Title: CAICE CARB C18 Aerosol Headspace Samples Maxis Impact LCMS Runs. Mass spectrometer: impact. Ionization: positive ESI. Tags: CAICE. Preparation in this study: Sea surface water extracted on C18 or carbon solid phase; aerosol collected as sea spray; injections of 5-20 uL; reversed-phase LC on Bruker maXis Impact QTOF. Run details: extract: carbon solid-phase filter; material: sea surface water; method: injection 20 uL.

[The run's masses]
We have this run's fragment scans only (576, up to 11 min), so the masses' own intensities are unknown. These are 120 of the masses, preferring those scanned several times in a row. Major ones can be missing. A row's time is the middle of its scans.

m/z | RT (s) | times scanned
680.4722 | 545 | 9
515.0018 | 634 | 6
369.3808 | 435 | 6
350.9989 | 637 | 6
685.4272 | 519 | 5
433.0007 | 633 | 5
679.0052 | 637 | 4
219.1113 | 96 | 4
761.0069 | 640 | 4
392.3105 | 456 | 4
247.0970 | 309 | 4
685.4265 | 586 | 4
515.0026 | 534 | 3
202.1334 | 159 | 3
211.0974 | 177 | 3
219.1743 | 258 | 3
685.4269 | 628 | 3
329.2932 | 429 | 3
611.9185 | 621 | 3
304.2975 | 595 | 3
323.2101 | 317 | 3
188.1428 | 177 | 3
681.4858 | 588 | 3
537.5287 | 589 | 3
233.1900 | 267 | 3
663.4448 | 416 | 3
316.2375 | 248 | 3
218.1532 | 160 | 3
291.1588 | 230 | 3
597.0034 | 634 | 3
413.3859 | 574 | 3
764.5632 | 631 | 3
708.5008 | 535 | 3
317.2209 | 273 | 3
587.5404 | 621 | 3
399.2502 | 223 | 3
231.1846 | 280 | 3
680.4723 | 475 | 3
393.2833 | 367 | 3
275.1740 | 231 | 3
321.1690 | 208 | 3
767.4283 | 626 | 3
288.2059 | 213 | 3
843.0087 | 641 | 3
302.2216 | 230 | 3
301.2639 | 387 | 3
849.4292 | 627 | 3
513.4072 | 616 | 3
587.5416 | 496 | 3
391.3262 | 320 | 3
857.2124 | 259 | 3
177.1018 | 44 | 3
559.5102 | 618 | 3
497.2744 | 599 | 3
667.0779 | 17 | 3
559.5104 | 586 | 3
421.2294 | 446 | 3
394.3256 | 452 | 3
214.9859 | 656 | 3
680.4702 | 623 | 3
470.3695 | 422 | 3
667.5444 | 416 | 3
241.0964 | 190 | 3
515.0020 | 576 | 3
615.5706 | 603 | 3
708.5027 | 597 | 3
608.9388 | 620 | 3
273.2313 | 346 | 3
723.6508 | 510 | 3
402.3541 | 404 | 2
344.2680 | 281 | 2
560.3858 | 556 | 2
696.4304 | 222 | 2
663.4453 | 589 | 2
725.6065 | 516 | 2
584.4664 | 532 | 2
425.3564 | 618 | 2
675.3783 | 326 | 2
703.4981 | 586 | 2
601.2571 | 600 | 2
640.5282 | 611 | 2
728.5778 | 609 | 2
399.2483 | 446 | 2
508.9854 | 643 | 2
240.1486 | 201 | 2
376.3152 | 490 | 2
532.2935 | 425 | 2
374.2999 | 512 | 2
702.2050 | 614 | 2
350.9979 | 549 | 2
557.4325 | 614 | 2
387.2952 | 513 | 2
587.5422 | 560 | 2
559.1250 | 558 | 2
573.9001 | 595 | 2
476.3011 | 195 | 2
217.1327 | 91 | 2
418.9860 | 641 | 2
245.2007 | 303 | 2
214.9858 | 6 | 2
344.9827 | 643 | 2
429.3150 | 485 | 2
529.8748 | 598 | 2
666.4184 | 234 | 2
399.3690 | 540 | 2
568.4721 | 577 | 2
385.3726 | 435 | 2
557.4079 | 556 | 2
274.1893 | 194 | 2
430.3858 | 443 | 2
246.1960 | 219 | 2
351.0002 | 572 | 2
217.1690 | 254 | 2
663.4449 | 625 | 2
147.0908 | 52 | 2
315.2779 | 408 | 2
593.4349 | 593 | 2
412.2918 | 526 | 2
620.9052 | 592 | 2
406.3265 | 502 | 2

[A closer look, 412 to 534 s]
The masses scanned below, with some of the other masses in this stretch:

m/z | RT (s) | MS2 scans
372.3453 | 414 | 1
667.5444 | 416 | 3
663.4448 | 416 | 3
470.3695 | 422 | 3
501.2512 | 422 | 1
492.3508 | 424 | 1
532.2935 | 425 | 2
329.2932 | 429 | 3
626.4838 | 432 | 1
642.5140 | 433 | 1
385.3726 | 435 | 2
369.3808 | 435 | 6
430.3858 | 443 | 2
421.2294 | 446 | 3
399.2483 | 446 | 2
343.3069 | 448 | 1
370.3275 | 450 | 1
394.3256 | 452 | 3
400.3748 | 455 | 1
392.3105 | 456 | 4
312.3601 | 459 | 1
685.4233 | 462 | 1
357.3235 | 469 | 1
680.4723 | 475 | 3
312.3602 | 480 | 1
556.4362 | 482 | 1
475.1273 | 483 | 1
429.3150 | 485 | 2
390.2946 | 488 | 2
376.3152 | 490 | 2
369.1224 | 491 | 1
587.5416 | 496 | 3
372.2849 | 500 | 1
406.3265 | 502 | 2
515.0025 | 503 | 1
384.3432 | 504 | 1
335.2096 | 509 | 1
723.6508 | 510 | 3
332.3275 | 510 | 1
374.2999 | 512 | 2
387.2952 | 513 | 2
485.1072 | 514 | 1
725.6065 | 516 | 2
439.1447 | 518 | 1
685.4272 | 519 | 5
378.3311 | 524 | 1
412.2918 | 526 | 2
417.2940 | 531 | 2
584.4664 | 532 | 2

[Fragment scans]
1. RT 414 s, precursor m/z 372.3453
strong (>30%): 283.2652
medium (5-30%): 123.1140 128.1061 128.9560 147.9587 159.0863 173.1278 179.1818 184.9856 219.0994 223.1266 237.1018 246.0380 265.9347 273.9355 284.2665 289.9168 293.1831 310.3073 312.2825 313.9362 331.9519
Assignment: Ion formula probably C22H46NO3+. Some main peaks are unassigned, so the spectrum may be mixed.

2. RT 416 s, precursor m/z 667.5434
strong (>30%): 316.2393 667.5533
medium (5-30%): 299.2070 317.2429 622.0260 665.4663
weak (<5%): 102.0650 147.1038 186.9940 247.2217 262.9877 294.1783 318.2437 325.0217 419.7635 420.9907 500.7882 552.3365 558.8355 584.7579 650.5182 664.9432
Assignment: Mass differences fit NH3 to 650.5182. Formula: undetermined. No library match.

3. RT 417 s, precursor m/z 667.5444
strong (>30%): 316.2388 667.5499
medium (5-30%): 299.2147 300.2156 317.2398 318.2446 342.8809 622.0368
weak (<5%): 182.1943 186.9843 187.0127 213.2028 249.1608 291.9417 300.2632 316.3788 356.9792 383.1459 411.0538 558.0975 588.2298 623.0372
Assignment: Formula: undetermined. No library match.

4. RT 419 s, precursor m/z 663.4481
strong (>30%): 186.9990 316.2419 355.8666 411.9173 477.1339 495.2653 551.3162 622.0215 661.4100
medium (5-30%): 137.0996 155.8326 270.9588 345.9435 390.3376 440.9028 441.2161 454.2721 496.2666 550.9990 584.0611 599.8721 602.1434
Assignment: Ion formula probably C42H64O4P+. Another ion of the same compound would help confirm this. Some main peaks are unassigned, so the spectrum may be mixed.

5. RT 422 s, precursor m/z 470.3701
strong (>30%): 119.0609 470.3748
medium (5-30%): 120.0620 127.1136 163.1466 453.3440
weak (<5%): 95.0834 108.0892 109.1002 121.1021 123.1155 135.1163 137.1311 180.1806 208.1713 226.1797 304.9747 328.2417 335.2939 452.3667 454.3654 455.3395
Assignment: Mass differences fit NH3 to 453.3440. Formula candidates: C29H48N3O2+, score 0.80. Assuming C29H48N3O2+: assigned product ions: 453.3440 C29H45N2O2+, 452.3667 C29H46N3O+, 335.2939 C22H39O2+, 328.2417 C20H30N3O+, 226.1797 C13H24NO2+, 163.1466 C12H19+, 135.1163 C10H15+, 127.1136 C8H15O+, 121.1021 C9H13+, 119.0609 C7H7N2+, 109.1002 C8H13+. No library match.

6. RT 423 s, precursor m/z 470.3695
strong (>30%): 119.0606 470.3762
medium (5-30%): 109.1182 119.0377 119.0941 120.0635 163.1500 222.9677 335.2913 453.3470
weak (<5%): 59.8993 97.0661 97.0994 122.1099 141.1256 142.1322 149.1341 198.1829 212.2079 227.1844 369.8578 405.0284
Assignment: Formula candidates: C29H48N3O2+, score 0.50. If right, neutral C29H47N3O2, [M+H]+. Assuming C29H48N3O2+: fragment formulas: 453.3470 C29H45N2O2+, 335.2913 C22H39O2+, 198.1829 C12H24NO+, 163.1500 C12H19+, 149.1341 C11H17+, 142.1322 C7H16N3+, 119.0606 C7H7N2+, 97.0994 C7H13+, 97.0661 C6H9O+. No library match.

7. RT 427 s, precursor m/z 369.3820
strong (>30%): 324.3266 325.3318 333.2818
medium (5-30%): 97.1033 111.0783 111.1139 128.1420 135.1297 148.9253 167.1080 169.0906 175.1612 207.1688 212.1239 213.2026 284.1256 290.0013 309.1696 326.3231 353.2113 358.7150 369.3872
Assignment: Mass differences fit C2H7N to 324.3266. Small ions: 128.1420 C8H18N+. Formula: undetermined. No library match.

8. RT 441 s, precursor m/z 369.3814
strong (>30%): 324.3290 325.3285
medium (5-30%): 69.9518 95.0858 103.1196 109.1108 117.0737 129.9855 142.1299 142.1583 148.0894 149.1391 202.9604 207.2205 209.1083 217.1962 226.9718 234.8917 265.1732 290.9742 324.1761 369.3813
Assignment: Ion formula probably C23H49N2O+. Estimated probability 0.66.
Fragment ions: 95.0858 C7H11+; 142.1583 C9H20N+; 324.3290 C21H42NO+ (loss of C2H7N); 369.3813 C23H49N2O+ precursor
Ranked candidates for C23H48N2O [M+H]+: Stearamidopropyl dimethylamine, CCCCCCCCCCCCCCCCCC(=O)NCCCN(C)C (0.31); N-[3-(dimethylamino)propyl]-16-methylheptadecanamide, CC(C)CCCCCCCCCCCCCCC(=O)NCCCN(C)C (0.10); N-[1-(dimethylamino)propan-2-yl]octadecanamide, CCCCCCCCCCCCCCCCCC(=O)NC(C)CN(C)C (0.05); other (0.54)

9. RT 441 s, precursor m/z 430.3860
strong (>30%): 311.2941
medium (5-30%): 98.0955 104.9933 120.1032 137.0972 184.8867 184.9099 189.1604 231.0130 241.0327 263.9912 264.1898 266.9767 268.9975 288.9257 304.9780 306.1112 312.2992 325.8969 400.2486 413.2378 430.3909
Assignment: Ion formula probably C25H52NO4+. A better scan would help confirm this. Estimated probability 0.79.
Fragment ions: 98.0955 C6H12N+; 120.1032 C5H14NO2+; 137.0972 C9H13O+; 311.2941 C20H39O2+; 430.3909 C25H52NO4+ precursor

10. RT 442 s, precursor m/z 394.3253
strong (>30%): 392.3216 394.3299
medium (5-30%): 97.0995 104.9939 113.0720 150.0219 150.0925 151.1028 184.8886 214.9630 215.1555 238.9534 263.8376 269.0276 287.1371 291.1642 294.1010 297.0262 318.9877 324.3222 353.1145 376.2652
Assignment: Small ions: 113.0720 C5H9N2O+, 97.0995 C7H13+. Formula: undetermined. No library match.

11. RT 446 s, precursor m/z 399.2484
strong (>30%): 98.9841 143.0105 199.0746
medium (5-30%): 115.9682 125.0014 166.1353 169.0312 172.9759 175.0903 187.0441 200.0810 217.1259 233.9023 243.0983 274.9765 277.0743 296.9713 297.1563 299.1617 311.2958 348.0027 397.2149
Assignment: Composition C18H40O7P+; not identified further. Estimated probability 0.99. Class: Organic phosphoric acids and derivatives.
Fragment ions: 98.9841 H4O4P+; 125.0014 C2H6O4P+; 143.0105 C2H8O5P+; 243.0983 C8H20O6P+; 299.1617 C12H28O6P+

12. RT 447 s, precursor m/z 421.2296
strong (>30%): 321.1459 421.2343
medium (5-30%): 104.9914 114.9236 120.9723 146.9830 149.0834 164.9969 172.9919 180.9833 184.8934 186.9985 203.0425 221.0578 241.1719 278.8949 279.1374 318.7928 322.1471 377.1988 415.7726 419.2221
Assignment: Tentatively Tri(butoxyethyl)phosphate, CCCCOCCOP(=O)(OCCOCCCC)OCCOCCCC (C18H39O7P, [M+Na]+). Estimated probability 0.62.
Fragment ions: 203.0425 C6H13NaO4P+; 279.1374 C12H24O5P+; 321.1459 C12H27NaO6P+; 421.2343 C18H39NaO7P+ precursor
Ranked candidates for C18H39O7P [M+Na]+: Tri(butoxyethyl)phosphate, CCCCOCCOP(=O)(OCCOCCCC)OCCOCCCC (0.71); other (0.29)

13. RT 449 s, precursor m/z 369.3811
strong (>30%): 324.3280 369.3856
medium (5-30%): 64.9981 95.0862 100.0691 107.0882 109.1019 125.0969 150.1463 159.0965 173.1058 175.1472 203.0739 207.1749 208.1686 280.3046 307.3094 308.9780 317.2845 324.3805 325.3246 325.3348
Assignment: Mass differences fit C2H7N to 324.3280. Small ions: 109.1019 C8H13+, 95.0862 C7H11+. Formula candidates: C23H49N2O+, score 0.32. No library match.

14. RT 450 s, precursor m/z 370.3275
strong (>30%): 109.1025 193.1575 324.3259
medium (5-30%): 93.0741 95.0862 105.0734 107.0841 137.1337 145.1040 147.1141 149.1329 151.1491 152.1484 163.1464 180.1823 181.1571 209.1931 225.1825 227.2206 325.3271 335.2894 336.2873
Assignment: Mass differences fit H2O + NH3 to 335.2894, CH2O2 to 324.3259. Formula candidates: C22H44NO3+, score 0.74. If right, neutral C22H43NO3, [M+H]+. Assuming C22H44NO3+: assigned product ions: 336.2873 C21H38NO2+, 324.3259 C21H42NO+, 225.1825 C14H25O2+, 193.1575 C13H21O+, 181.1571 C12H21O+, 163.1464 C12H19+, 151.1491 C11H19+, 149.1329 C11H17+, 137.1337 C10H17+, 109.1025 C8H13+, 107.0841 C8H11+, 95.0862 C7H11+. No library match.

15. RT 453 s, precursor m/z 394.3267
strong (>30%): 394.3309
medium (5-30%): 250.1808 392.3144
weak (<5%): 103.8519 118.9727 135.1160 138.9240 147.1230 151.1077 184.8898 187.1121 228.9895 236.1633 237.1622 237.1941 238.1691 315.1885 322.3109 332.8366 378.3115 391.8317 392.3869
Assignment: Formula candidates: C24H44NO3+, score 0.11. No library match.

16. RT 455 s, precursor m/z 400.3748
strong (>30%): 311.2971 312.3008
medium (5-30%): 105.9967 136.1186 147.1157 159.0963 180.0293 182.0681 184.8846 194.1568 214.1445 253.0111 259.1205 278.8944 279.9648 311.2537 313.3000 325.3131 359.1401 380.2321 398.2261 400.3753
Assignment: Ion formula probably C24H50NO3+. This spectrum alone may not be enough to confirm it.

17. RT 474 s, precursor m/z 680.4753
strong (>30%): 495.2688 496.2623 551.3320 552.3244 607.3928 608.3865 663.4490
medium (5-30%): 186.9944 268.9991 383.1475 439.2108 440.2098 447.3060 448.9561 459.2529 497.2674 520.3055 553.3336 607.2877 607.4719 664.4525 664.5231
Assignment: Ion formula probably C42H67NO4P+. Estimated probability 0.57.
Fragment ions: 447.3060 C27H44O3P+; 495.2688 C30H40O4P+; 496.2623 C29H39NO4P+; 551.3320 C34H48O4P+; 552.3244 C33H47NO4P+; 607.3928 C38H56O4P+ (loss of C4H11N); 608.3865 C37H55NO4P+ (loss of C5H12); 663.4490 C42H64O4P+ (loss of NH3); 664.4525 C41H63NO4P+ (loss of CH4)

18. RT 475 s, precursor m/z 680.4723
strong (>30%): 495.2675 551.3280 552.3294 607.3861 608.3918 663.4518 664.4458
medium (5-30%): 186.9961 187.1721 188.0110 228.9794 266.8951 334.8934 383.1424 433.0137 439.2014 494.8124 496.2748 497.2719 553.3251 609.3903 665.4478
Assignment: Ion formula probably C42H67NO4P+. A better scan would help confirm this. Estimated probability 0.83.
Fragment ions: 383.1424 C22H24O4P+; 439.2014 C26H32O4P+; 495.2675 C30H40O4P+; 551.3280 C34H48O4P+; 552.3294 C33H47NO4P+; 607.3861 C38H56O4P+ (loss of C4H11N); 663.4518 C42H64O4P+ (loss of NH3); 664.4458 C41H63NO4P+ (loss of CH4)

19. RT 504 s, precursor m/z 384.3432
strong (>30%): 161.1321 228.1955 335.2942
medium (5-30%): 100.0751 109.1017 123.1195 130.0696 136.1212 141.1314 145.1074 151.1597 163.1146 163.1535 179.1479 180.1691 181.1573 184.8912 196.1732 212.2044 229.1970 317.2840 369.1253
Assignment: Small ions: 163.1535 C6H19N4O+. Formula candidates: C23H46NO3+, score 0.11. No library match.

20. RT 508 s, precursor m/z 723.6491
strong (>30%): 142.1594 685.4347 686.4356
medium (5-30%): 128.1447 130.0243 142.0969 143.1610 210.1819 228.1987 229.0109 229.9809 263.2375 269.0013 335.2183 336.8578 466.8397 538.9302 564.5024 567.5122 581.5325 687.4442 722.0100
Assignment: Small ions: 142.1594 C9H20N+, 128.1447 C8H18N+. Formula: undetermined. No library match.

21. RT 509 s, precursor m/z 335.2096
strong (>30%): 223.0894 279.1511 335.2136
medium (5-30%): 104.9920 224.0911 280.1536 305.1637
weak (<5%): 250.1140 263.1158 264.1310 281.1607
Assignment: Ion C22H27N2O+, likely [M+H]+ of C22H26N2O; structure open. Estimated probability 0.91.
Fragment ions: 279.1511 C18H19N2O+ (loss of C4H8); 305.1637 C20H21N2O+ (loss of C2H6); 335.2136 C22H27N2O+ precursor

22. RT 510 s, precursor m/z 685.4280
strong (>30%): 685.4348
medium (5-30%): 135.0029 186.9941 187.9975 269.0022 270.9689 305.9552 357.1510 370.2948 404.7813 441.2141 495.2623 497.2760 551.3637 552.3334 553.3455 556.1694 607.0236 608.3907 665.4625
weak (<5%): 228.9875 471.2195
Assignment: Ion formula probably C42H63NaO4P+. Another ion of the same compound would help confirm this.

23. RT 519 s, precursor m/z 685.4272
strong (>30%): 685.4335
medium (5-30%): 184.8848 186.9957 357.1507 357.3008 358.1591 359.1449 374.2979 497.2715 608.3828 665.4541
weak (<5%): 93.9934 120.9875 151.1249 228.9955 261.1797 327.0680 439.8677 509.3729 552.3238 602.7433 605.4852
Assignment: Ion formula probably C42H63NaO4P+. Another ion of the same compound would help confirm this.

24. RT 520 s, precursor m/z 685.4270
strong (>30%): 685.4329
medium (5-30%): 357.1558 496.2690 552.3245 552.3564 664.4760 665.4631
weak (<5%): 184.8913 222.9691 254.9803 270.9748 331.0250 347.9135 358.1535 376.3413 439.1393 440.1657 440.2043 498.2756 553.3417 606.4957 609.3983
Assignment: Composition C42H63NaO4P+; not identified further. Another ion of the same compound would help confirm this.

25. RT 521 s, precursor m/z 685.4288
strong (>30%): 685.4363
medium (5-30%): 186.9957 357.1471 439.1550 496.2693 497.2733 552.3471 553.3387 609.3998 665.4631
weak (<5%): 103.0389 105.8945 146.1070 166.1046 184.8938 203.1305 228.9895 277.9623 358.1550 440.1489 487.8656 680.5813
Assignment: Ion formula probably C42H63NaO4P+. Another ion of the same compound would help confirm this.

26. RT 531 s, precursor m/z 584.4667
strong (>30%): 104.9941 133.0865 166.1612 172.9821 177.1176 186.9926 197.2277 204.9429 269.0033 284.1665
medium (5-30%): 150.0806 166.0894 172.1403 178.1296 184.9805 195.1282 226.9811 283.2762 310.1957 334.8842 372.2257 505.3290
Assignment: Ion formula probably C30H66NO9+. A better scan would help confirm this. Some main peaks are unassigned, so the spectrum may be mixed.

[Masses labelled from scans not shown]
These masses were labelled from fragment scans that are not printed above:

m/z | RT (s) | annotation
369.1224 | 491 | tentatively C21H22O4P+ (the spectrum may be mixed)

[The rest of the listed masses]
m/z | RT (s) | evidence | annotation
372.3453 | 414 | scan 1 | tentatively C22H46NO3+ (the spectrum may be mixed)
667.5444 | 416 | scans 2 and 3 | unknown
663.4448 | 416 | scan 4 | tentatively C42H64O4P+ (the spectrum may be mixed)
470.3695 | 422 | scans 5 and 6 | unknown
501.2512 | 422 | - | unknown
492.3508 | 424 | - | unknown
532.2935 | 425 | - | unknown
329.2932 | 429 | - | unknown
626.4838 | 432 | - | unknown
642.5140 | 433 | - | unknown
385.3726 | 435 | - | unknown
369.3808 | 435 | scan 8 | tentatively C23H49N2O+
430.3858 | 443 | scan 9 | tentatively C25H52NO4+
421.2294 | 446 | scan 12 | tentatively Tri(butoxyethyl)phosphate, C18H39O7P [M+Na]+, usually a lab contaminant
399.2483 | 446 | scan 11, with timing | probably [M+H]+ of the molecule that gives 421.2294 (tentatively Tri(butoxyethyl)phosphate), usually a lab contaminant
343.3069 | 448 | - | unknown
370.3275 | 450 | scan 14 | unknown
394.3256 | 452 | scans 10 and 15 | unknown
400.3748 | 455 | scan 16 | tentatively C24H50NO3+
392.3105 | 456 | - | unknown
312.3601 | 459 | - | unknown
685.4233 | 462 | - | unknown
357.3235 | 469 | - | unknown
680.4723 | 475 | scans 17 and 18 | tentatively C42H67NO4P+
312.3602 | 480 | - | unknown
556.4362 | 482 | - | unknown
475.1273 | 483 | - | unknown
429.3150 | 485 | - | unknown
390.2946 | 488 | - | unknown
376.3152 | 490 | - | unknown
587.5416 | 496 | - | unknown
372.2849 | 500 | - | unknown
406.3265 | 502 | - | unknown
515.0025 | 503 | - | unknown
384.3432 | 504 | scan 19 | unknown
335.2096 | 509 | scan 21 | probably C22H26N2O [M+H]+
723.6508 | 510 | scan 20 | unknown
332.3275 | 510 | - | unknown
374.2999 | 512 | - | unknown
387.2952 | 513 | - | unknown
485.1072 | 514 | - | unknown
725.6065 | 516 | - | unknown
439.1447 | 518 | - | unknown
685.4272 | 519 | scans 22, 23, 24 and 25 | tentatively C42H63NaO4P+
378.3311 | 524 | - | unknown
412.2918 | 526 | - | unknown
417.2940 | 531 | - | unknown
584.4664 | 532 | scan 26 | tentatively C30H66NO9+ (the spectrum may be mixed)

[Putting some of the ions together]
- At 446 s, 2 masses probably come from one molecule, tentatively Tri(butoxyethyl)phosphate (C18H39O7P), usually a lab contaminant: 421.2294 [M+Na]+ and 399.2483 [M+H]+.